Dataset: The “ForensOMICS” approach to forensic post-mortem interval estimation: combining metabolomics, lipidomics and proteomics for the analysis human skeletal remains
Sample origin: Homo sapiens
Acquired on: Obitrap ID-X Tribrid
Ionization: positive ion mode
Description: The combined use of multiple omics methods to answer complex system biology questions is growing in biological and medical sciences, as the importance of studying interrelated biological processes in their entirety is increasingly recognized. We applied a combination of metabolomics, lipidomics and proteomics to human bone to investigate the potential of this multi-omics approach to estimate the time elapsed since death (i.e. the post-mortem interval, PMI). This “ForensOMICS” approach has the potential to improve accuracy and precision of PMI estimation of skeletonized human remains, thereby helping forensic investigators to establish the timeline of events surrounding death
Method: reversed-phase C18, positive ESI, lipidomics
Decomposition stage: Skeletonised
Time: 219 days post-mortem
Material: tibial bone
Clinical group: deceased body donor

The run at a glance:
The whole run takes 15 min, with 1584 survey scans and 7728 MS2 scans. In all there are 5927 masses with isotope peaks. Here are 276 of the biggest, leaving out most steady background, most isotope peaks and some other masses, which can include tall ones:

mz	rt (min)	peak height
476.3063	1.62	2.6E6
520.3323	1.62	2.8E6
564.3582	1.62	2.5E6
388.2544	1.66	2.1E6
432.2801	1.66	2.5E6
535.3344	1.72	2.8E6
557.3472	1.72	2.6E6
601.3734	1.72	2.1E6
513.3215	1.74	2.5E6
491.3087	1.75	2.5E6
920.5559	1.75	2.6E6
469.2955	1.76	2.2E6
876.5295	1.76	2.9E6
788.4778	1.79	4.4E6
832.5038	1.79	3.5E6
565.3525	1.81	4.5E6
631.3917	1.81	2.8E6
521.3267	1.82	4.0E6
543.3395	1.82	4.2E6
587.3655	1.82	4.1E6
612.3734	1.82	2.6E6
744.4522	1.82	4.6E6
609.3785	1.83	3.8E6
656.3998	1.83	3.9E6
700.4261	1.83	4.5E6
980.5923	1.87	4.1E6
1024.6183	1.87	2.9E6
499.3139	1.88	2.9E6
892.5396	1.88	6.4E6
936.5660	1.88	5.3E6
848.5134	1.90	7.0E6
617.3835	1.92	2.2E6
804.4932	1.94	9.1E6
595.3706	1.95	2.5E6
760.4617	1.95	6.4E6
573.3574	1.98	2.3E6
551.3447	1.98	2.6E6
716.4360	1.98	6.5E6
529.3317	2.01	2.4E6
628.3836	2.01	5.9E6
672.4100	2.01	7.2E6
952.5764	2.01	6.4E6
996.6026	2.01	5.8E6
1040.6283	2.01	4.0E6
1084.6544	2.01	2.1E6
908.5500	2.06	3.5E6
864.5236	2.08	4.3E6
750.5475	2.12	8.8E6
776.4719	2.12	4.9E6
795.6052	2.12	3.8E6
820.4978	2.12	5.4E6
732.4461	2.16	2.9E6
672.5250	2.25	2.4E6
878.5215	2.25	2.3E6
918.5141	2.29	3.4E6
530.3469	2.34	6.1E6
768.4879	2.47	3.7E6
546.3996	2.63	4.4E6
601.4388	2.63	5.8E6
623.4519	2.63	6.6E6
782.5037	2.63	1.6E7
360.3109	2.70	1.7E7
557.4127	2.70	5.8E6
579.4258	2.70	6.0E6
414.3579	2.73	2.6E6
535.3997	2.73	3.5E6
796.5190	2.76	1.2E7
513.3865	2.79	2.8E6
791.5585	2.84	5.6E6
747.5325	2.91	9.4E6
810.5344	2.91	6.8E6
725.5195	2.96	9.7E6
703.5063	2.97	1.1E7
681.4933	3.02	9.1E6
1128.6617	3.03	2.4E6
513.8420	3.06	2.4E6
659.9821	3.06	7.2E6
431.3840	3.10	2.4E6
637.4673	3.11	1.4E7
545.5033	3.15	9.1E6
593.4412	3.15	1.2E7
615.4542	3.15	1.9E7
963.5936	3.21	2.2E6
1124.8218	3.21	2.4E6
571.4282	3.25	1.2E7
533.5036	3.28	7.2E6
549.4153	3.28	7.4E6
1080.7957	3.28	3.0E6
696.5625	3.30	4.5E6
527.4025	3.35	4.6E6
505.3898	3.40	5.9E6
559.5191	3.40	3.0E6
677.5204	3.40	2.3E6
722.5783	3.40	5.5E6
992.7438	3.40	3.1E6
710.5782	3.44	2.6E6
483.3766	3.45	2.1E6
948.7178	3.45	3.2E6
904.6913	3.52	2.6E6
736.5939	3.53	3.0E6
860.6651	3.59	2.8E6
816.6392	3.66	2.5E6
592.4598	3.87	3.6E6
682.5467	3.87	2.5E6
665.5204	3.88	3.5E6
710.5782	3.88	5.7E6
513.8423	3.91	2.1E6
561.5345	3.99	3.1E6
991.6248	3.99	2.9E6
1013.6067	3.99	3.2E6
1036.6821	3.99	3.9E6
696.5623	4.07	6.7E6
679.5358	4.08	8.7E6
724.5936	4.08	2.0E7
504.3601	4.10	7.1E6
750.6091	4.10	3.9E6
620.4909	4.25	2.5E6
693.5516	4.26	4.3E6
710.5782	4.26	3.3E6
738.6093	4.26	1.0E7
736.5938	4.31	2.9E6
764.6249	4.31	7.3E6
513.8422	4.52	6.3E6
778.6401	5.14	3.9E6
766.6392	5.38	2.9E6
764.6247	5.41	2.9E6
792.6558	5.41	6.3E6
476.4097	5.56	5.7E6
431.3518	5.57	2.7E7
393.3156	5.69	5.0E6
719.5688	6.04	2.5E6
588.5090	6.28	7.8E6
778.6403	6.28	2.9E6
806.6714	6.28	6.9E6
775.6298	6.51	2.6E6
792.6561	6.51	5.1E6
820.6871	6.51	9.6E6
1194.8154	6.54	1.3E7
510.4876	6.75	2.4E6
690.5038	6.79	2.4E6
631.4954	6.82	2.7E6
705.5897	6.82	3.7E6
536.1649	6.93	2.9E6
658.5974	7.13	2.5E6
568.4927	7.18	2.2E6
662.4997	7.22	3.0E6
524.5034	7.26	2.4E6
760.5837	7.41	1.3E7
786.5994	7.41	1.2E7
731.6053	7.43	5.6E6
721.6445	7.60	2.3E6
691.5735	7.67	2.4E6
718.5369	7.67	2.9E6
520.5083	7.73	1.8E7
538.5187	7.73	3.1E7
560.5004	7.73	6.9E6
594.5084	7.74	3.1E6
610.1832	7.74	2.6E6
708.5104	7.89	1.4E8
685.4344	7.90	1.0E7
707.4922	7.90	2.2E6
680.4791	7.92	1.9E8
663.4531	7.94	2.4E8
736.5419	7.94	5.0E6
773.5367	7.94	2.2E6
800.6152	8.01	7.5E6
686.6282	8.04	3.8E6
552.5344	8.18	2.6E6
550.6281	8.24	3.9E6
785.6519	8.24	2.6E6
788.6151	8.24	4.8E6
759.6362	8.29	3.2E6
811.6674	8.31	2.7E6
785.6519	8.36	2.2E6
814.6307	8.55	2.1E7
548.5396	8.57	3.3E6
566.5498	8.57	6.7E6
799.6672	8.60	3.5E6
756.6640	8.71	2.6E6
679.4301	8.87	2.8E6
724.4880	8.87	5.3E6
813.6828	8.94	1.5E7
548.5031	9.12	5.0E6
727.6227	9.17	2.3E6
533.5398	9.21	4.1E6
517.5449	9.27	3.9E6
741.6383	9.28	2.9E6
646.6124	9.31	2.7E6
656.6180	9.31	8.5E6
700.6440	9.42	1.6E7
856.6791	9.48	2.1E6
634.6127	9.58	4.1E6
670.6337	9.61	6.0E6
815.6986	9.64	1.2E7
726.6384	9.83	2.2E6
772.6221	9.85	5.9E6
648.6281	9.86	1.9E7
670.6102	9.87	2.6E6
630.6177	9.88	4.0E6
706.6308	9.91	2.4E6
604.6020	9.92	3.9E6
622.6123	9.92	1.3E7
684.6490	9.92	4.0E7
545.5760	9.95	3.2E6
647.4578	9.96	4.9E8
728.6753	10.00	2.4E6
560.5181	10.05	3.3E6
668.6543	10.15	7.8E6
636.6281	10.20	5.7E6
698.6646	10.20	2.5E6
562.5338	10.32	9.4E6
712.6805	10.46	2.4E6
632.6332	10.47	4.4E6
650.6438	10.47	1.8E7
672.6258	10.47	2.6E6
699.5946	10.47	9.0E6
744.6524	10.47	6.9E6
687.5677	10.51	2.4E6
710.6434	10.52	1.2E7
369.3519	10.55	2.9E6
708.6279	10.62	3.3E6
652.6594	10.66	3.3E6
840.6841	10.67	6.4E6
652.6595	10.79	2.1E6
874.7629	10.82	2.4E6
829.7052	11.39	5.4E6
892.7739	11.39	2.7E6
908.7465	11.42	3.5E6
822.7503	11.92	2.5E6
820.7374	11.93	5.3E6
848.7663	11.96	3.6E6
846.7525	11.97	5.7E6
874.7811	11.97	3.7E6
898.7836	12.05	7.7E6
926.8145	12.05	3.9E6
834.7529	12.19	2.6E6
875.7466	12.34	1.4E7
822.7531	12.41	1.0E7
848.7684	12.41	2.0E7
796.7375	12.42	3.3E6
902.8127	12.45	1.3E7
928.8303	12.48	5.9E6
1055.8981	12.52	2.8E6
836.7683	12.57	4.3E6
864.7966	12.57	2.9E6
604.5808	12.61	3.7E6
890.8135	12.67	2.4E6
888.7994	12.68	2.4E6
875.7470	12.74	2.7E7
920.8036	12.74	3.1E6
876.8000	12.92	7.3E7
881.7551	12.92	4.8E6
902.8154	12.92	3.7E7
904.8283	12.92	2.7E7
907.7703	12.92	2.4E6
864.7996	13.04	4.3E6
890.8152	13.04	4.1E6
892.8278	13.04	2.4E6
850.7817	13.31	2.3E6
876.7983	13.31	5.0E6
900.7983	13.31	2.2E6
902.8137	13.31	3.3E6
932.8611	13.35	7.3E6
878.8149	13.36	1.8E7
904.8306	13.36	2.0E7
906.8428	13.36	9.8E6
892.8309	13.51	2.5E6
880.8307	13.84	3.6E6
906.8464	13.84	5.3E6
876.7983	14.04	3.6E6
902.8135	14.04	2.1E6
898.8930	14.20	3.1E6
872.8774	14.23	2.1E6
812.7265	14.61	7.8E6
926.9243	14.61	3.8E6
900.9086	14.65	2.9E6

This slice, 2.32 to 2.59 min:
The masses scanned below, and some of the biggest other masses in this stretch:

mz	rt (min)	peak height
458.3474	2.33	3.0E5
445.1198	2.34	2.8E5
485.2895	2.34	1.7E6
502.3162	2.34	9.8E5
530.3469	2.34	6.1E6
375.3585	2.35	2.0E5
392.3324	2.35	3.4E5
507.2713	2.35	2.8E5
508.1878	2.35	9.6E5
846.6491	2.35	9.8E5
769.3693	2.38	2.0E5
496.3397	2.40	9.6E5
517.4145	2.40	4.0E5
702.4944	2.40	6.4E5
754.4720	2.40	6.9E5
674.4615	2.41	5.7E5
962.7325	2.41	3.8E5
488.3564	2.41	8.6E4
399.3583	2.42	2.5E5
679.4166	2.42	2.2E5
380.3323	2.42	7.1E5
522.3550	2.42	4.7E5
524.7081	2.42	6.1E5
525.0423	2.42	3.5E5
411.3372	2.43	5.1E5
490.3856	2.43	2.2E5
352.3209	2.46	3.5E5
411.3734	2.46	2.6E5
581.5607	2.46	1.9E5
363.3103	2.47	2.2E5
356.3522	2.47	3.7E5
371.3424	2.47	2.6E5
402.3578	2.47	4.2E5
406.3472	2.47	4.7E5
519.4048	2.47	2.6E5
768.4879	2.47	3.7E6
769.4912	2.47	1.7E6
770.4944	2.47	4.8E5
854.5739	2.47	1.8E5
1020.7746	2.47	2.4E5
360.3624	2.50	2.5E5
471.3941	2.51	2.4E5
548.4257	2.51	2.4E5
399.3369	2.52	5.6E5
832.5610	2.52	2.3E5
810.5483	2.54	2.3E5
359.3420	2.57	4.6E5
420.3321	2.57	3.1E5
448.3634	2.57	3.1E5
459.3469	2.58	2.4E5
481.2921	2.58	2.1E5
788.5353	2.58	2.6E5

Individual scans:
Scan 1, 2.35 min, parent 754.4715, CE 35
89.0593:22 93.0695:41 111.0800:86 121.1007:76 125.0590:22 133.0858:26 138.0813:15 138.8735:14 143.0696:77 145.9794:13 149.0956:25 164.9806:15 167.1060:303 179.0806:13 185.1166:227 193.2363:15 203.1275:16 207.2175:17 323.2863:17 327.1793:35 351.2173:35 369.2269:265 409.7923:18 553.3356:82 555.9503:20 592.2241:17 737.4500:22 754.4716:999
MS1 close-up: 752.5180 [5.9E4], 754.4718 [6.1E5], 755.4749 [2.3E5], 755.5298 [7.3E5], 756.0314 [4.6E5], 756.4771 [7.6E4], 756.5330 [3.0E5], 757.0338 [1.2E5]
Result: Composition C40H68NO12+; not identified further. Class: Macrolides and analogues.
Peak assignments: 754.4716 C40H68NO12+ (precursor); 553.3356 C30H49O9+; 369.2269 C20H33O6+; 351.2173 C23H29NO2+•; 327.1793 C17H27O6+; 203.1275 C10H19O4+; 185.1166 C10H17O3+; 167.1060 C10H15O2+; 149.0956 C10H13O+; 143.0696 C7H11O3+; 125.0590 C7H9O2+; 121.1007 C9H13+; 111.0800 C7H11O+; 93.0695 C7H9+; 89.0593 C4H9O2+

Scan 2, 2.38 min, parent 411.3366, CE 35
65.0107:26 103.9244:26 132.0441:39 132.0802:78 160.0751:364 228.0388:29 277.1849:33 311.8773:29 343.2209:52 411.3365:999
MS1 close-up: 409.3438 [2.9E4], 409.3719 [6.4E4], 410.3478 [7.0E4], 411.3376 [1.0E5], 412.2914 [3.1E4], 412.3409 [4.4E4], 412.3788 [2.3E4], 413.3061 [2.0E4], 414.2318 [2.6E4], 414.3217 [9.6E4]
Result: Candidate ion formulas, none certain: C27H43N2O+, score 0.62. The first would be C27H42N2O as [M+H]+. Under C27H43N2O+: assigned ions: 160.0751 C10H10NO+, 132.0802 C9H10N+, 132.0441 C8H6NO+. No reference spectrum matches.

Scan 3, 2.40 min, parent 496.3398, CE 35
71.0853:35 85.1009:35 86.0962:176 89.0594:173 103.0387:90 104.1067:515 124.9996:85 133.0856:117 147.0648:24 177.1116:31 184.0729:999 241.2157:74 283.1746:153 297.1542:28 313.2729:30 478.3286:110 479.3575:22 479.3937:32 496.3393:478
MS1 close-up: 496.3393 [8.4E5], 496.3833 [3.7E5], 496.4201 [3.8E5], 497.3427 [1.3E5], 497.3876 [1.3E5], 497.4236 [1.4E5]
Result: Level 3: LPC 16:0 | C24H50NO7P | [M+H]+.
Peak assignments: 496.3393 C24H51NO7P+ (precursor); 478.3286 C24H49NO6P+ (H2O lost); 241.2157 C15H29O2+; 184.0729 C5H15NO4P+; 124.9996 C2H6O4P+; 104.1067 C5H14NO+; 103.0387 C4H7O3+; 86.0962 C5H12N+

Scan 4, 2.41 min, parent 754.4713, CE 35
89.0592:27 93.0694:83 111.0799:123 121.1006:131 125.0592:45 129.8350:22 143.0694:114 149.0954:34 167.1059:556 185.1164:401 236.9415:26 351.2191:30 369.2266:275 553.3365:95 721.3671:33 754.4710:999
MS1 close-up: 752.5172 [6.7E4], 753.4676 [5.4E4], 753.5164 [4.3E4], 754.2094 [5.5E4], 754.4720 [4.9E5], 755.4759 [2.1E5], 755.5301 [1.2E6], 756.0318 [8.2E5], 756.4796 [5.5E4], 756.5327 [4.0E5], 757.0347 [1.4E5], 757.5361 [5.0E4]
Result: Likely Nonactin, CC1CC2CCC(O2)C(C)C(=O)OC(C)CC2CCC(O2)C(C)C(=O)OC(C)CC2CCC(O2)C(C)C(=O)OC(C)CC2CCC(O2)C(C)C(=O)O1 (C40H64O12, [M+NH4]+). Class: Macrolides and analogues.
Candidates for C40H64O12 [M+NH4]+, with the chance of each: Nonactin, CC1CC2CCC(O2)C(C)C(=O)OC(C)CC2CCC(O2)C(C)C(=O)OC(C)CC2CCC(O2)C(C)C(=O)OC(C)CC2CCC(O2)C(C)C(=O)O1, p=77%; other, p=23%
Peak assignments: 754.4710 C40H68NO12+ (precursor); 553.3365 C30H49O9+; 369.2266 C20H33O6+; 185.1164 C10H17O3+; 167.1059 C10H15O2+; 149.0954 C10H13O+; 143.0694 C7H11O3+; 125.0592 C7H9O2+; 121.1006 C9H13+; 111.0799 C7H11O+; 93.0694 C7H9+; 89.0592 C4H9O2+

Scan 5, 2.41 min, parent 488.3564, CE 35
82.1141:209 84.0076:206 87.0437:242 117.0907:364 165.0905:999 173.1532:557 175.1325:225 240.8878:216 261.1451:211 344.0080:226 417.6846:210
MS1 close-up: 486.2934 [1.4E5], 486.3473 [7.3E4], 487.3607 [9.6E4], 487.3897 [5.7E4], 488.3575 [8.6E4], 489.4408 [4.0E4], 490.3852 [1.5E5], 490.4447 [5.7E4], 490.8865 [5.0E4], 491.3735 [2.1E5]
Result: Low-mass fragments fit 173.1532 C10H21O2+, 117.0907 C6H13O2+, 87.0437 C4H7O2+, 84.0076 C3H2NO2+. No confident formula. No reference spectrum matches.

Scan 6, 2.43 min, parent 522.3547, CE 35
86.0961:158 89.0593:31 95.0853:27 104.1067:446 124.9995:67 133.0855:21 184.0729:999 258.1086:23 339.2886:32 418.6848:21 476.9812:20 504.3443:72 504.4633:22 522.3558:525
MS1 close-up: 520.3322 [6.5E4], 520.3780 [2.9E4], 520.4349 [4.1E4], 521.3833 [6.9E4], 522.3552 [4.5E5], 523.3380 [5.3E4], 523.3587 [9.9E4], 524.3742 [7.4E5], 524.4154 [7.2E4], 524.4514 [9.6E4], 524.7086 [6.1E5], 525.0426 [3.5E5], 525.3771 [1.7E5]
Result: Fragments are those of a lysophosphatidylcholine. Mass fits LPC 18:1, C26H52NO7P, as [M+H]+. The chain is known only by its carbons and double bonds.
Peak assignments: 522.3558 C26H53NO7P+ (precursor); 504.3443 C26H51NO6P+ (H2O lost); 184.0729 C5H15NO4P+; 124.9995 C2H6O4P+; 104.1067 C5H14NO+; 86.0961 C5H12N+

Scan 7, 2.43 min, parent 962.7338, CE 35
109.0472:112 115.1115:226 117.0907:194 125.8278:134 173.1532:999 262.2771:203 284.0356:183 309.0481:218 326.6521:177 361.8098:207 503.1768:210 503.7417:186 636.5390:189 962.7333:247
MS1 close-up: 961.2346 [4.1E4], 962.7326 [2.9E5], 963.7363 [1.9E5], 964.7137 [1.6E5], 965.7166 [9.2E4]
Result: Low-mass fragments fit 173.1532 C10H21O2+, 117.0907 C6H13O2+, 115.1115 C7H15O+. No confident formula. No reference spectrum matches.

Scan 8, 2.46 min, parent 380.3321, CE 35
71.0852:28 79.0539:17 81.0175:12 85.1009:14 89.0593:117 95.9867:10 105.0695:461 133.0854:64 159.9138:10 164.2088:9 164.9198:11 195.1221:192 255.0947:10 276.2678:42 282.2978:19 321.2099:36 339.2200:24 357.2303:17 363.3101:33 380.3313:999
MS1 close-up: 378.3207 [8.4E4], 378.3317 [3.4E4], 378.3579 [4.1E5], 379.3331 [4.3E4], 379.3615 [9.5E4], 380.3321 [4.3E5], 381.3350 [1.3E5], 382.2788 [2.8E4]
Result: Low-mass fragments fit 105.0695 C8H9+, 89.0593 C4H9O2+, 71.0852 C5H11+. Commonly read as 89.0593 (polyethylene glycol unit), though other structures fit. No confident formula. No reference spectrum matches.

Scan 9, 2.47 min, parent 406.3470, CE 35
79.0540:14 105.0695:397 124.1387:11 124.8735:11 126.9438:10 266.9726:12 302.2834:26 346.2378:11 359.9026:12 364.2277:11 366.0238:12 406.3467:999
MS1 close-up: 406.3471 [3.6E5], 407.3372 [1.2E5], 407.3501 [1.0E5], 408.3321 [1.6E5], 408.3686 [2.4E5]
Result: Candidate ion formulas, none certain: C29H44N+, score 0.57. Under C29H44N+: assigned product ions: 302.2834 C21H36N+, 105.0695 C8H9+. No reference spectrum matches.

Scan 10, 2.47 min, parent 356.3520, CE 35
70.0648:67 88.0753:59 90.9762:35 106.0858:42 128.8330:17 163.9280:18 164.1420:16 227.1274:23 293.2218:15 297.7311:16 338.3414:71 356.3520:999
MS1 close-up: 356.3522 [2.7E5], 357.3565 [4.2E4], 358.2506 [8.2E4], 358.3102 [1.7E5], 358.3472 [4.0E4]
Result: Composition C22H46NO2+; not identified further. This scan alone may not settle the call.
Peak assignments: 356.3520 C22H46NO2+ (precursor); 338.3414 C22H44NO+ (H2O lost); 164.1420 C11H18N+; 106.0858 C4H12NO2+; 88.0753 C4H10NO+; 70.0648 C4H8N+

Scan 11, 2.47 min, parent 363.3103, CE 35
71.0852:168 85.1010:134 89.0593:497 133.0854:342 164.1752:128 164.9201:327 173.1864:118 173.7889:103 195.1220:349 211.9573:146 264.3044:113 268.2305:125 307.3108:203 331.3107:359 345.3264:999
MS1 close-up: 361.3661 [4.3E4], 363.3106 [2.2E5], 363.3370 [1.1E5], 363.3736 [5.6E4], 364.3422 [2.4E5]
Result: Best ion formula, uncertain: C20H43O5+. The call may need more than this one scan.

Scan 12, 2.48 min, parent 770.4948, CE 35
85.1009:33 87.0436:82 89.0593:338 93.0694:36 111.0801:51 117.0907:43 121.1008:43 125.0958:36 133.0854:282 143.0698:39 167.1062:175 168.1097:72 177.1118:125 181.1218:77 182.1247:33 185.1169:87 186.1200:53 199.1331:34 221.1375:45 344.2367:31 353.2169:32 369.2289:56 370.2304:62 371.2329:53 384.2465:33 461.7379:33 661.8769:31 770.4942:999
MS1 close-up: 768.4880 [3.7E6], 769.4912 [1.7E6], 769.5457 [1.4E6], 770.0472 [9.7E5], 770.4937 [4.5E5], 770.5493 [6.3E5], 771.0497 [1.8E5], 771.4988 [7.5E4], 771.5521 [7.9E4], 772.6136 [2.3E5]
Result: Tentatively Monactin, CCC1CC2CCC(O2)C(C)C(=O)OC(C)CC2CCC(O2)C(C)C(=O)OC(C)CC2CCC(O2)C(C)C(=O)OC(C)CC2CCC(O2)C(C)C(=O)O1 (C41H66O12, [M+NH4]+). The selected precursor is its M+2 isotope peak. The spectrum may be mixed.

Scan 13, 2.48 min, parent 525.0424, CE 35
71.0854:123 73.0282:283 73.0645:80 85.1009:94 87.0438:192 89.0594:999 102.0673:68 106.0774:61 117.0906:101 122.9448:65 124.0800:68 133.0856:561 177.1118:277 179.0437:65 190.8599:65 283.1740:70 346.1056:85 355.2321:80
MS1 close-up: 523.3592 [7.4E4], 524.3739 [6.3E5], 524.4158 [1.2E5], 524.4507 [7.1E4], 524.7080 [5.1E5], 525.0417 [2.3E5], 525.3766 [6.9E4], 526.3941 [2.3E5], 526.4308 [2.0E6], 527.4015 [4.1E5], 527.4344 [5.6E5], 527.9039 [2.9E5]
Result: Low-mass fragments fit 117.0906 C6H13O2+, 89.0594 C4H9O2+, 87.0438 C4H7O2+, 85.1009 C6H13+, 73.0645 C4H9O+, 73.0282 C3H5O2+, 71.0854 C5H11+. Commonly read as 89.0594 (polyethylene glycol unit), though other structures fit. No confident formula. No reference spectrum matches. The spectrum may be mixed.

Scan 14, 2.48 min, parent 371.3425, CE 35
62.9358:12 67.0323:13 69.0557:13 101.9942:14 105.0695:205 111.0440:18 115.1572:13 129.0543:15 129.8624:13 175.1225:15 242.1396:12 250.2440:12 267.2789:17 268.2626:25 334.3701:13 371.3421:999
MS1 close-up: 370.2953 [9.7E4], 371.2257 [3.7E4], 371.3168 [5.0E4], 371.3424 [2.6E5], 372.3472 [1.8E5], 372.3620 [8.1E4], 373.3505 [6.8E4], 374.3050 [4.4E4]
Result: Low-mass fragments fit 129.0543 C6H9O3+, 111.0440 C6H7O2+, 105.0695 C8H9+. No confident formula. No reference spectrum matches.

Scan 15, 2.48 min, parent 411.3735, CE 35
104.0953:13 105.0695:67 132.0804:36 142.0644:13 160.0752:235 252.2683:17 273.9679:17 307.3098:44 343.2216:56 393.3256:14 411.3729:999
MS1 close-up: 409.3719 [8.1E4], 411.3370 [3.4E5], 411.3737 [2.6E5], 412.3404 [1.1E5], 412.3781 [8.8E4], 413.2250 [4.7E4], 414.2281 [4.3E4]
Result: Low-mass fragments fit 142.0644 C10H8N+, 132.0804 C9H10N+, 105.0695 C8H9+. No confident formula. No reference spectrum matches. The spectrum may be mixed.

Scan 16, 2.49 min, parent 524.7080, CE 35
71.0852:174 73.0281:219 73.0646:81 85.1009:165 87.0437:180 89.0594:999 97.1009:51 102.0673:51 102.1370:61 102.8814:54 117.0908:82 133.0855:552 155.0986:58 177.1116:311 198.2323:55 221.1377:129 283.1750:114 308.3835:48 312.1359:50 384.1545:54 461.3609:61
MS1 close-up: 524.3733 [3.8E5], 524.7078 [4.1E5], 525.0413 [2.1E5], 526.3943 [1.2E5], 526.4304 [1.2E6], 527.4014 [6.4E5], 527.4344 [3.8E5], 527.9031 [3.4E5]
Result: Low-mass fragments fit 117.0908 C6H13O2+, 97.1009 C7H13+, 89.0594 C4H9O2+, 87.0437 C4H7O2+, 85.1009 C6H13+, 73.0646 C4H9O+, 73.0281 C3H5O2+, 71.0852 C5H11+. Commonly read as 89.0594 (polyethylene glycol unit), though other structures fit. No confident formula. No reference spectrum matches. The spectrum may be mixed.

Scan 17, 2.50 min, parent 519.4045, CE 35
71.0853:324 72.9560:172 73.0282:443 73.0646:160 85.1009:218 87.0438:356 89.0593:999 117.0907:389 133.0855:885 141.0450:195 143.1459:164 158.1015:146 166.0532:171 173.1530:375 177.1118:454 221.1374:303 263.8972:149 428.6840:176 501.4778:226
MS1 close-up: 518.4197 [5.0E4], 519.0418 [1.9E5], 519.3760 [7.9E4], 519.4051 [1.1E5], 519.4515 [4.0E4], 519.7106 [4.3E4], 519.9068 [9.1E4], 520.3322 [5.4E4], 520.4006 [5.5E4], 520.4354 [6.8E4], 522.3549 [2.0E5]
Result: Low-mass fragments fit 173.1530 C10H21O2+, 117.0907 C6H13O2+, 89.0593 C4H9O2+, 87.0438 C4H7O2+, 85.1009 C6H13+, 73.0646 C4H9O+, 73.0282 C3H5O2+, 71.0853 C5H11+. Commonly read as 89.0593 (polyethylene glycol unit), though other structures fit. No confident formula. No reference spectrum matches. The spectrum may be mixed.

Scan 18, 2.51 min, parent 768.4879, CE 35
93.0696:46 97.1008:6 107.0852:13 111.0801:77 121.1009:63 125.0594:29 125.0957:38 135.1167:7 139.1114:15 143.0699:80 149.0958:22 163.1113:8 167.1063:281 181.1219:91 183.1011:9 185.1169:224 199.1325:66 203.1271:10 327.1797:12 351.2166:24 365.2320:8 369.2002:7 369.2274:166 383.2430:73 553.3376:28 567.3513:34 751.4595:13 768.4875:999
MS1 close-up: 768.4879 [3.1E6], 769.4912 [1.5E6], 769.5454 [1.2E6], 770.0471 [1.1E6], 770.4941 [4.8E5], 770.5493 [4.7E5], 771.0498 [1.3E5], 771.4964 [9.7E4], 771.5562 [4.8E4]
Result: Putatively Monactin (C41H66O12, [M+NH4]+): C12CCC(O1)C(C)C(=O)OC(CC)CC1CCC(O1)C(C)C(=O)OC(C)CC1CCC(O1)C(C)C(=O)OC(C)CC1CCC(O1)C(C)C(=O)OC(C)C2 No standard was run, so an isomer is possible. Belongs to Phenylpropanoids and polyketides > Macrolides and analogues.
Peak assignments: 768.4875 C41H70NO12+ (precursor); 567.3513 C31H51O9+; 553.3376 C30H49O9+; 383.2430 C21H35O6+; 369.2274 C20H33O6+; 365.2320 C21H33O5+; 351.2166 C20H31O5+; 327.1797 C17H27O6+; 203.1271 C10H19O4+; 199.1325 C11H19O3+; 185.1169 C10H17O3+; 183.1011 C10H15O3+; 181.1219 C11H17O2+; 167.1063 C10H15O2+; 163.1113 C11H15O+; 149.0958 C10H13O+; 143.0699 C7H11O3+; 139.1114 C9H15O+; 135.1167 C10H15+; 125.0957 C8H13O+; 125.0594 C7H9O2+; 121.1009 C9H13+; 111.0801 C7H11O+; 107.0852 C8H11+; 97.1008 C7H13+; 93.0696 C7H9+

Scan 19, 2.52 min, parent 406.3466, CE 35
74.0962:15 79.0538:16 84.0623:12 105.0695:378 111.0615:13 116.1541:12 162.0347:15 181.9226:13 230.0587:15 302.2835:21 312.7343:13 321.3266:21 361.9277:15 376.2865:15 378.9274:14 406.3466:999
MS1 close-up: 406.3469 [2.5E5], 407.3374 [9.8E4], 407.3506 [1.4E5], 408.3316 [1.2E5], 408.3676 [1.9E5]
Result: Low-mass fragments fit 105.0695 C8H9+. Candidate ion formulas, none certain: C29H44N+, score 0.50. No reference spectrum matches.

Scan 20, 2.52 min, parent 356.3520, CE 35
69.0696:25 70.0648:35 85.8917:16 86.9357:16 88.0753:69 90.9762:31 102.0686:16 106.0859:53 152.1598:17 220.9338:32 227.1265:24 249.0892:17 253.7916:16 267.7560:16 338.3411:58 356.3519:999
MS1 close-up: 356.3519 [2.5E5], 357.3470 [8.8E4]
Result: Composition C22H46NO2+; not identified further.
Candidates for C22H45NO2 [M+H]+, with the chance of each: n-oleyldiethanolamine, CCCCCCCCC=CCCCCCCCCN(CCO)CCO, p=10%; other, p=90%
Peak assignments: 356.3519 C22H46NO2+ (precursor); 338.3411 C22H44NO+ (H2O lost); 106.0859 C4H12NO2+; 88.0753 C4H10NO+; 70.0648 C4H8N+; 69.0696 C5H9+

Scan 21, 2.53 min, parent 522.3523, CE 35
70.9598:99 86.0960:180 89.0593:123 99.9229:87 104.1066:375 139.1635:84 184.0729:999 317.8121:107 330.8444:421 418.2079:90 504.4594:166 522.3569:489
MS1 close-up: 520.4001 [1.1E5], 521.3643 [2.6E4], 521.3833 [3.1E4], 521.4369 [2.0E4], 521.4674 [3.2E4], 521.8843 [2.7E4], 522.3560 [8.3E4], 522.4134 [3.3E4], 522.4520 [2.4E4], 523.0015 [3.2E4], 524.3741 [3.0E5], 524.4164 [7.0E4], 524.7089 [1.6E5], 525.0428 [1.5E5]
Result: Composition C26H53NO7P+; not identified further. Class: Glycerophospholipids. This scan alone may not settle the call. The spectrum may be mixed.
Peak assignments: 522.3569 C26H53NO7P+ (precursor); 184.0729 C5H15NO4P+; 104.1066 C5H14NO+; 86.0960 C5H12N+

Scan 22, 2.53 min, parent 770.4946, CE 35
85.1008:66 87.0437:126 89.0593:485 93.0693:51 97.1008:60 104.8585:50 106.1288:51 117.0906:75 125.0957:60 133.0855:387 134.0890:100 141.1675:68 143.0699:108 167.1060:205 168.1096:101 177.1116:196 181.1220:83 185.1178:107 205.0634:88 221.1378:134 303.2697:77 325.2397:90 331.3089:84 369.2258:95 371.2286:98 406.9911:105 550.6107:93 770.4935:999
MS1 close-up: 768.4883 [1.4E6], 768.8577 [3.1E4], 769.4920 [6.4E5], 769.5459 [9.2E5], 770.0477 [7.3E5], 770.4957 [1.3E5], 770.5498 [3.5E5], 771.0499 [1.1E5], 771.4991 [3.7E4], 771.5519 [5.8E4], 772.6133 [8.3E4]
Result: Best ion formula, uncertain: C41H70NO12+. The selected precursor is its M+2 isotope peak. The spectrum may be mixed.

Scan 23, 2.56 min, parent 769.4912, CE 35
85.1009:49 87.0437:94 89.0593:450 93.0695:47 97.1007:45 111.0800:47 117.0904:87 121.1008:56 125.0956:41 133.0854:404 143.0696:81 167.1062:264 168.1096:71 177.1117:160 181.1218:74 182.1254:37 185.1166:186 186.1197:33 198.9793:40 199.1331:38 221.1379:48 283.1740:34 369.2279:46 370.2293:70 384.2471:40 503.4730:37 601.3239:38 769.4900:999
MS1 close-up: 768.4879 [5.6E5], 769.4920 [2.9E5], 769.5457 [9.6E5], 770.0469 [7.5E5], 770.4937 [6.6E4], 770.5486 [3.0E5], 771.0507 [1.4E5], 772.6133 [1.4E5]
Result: Likely Monactin, CCC1CC2CCC(O2)C(C)C(=O)OC(C)CC2CCC(O2)C(C)C(=O)OC(C)CC2CCC(O2)C(C)C(=O)OC(C)CC2CCC(O2)C(C)C(=O)O1 (C41H66O12, [M+NH4]+). Class: Macrolides and analogues. The selected precursor is its M+1 isotope peak. The spectrum may be mixed.

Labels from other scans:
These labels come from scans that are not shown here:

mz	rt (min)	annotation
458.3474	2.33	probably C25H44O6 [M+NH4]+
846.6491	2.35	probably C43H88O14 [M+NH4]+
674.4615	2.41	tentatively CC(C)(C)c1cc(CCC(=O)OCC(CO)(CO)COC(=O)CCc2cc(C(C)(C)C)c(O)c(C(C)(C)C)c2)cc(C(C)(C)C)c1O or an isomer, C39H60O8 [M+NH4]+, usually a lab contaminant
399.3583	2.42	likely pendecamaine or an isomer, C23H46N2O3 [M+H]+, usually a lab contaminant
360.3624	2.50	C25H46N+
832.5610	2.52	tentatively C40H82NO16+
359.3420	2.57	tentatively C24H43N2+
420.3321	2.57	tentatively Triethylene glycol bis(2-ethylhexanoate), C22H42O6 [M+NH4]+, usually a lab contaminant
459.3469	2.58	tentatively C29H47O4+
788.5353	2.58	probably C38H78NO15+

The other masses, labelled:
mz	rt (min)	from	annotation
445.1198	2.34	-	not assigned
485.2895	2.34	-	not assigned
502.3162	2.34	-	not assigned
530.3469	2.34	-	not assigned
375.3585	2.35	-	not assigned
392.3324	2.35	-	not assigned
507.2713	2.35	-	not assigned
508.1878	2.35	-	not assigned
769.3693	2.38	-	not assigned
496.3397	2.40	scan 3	LPC 16:0, C24H50NO7P [M+H]+
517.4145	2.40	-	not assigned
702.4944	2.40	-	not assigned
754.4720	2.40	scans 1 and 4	likely Nonactin, C40H64O12 [M+NH4]+
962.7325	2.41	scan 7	not assigned
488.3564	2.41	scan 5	not assigned
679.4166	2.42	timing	probably [M+Na]+ of the molecule that gives 674.4615 (C39H60O8), usually a lab contaminant
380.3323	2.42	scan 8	not assigned
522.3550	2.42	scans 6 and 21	LPC 18:1, C26H52NO7P [M+H]+
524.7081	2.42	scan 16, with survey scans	probably an isotope peak of 524.3738
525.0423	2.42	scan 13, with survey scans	probably an isotope peak of 524.3738
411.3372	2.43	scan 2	not assigned
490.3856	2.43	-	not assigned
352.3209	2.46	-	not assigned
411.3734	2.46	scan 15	not assigned
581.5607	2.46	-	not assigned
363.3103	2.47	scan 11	tentatively C20H43O5+
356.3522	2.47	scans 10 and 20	probably C22H46NO2+
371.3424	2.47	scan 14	not assigned
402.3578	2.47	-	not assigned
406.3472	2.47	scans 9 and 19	not assigned
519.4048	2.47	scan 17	not assigned
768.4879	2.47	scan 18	putatively Monactin, C41H66O12 [M+NH4]+
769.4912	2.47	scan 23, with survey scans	probably an isotope peak of 768.4879
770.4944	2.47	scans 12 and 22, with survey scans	probably an isotope peak of 768.4879
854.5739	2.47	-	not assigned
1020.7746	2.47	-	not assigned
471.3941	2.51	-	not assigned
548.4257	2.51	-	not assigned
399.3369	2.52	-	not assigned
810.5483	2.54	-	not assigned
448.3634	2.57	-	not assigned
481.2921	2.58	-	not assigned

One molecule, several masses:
- At 2.41 min, 2 masses probably come from one molecule, tentatively CC(C)(C)c1cc(CCC(=O)OCC(CO)(CO)COC(=O)CCc2cc(C(C)(C)C)c(O)c(C(C)(C)C)c2)cc(C(C)(C)C)c1O or an isomer (C39H60O8), usually a lab contaminant: 674.4615 [M+NH4]+ and 679.4166 [M+Na]+.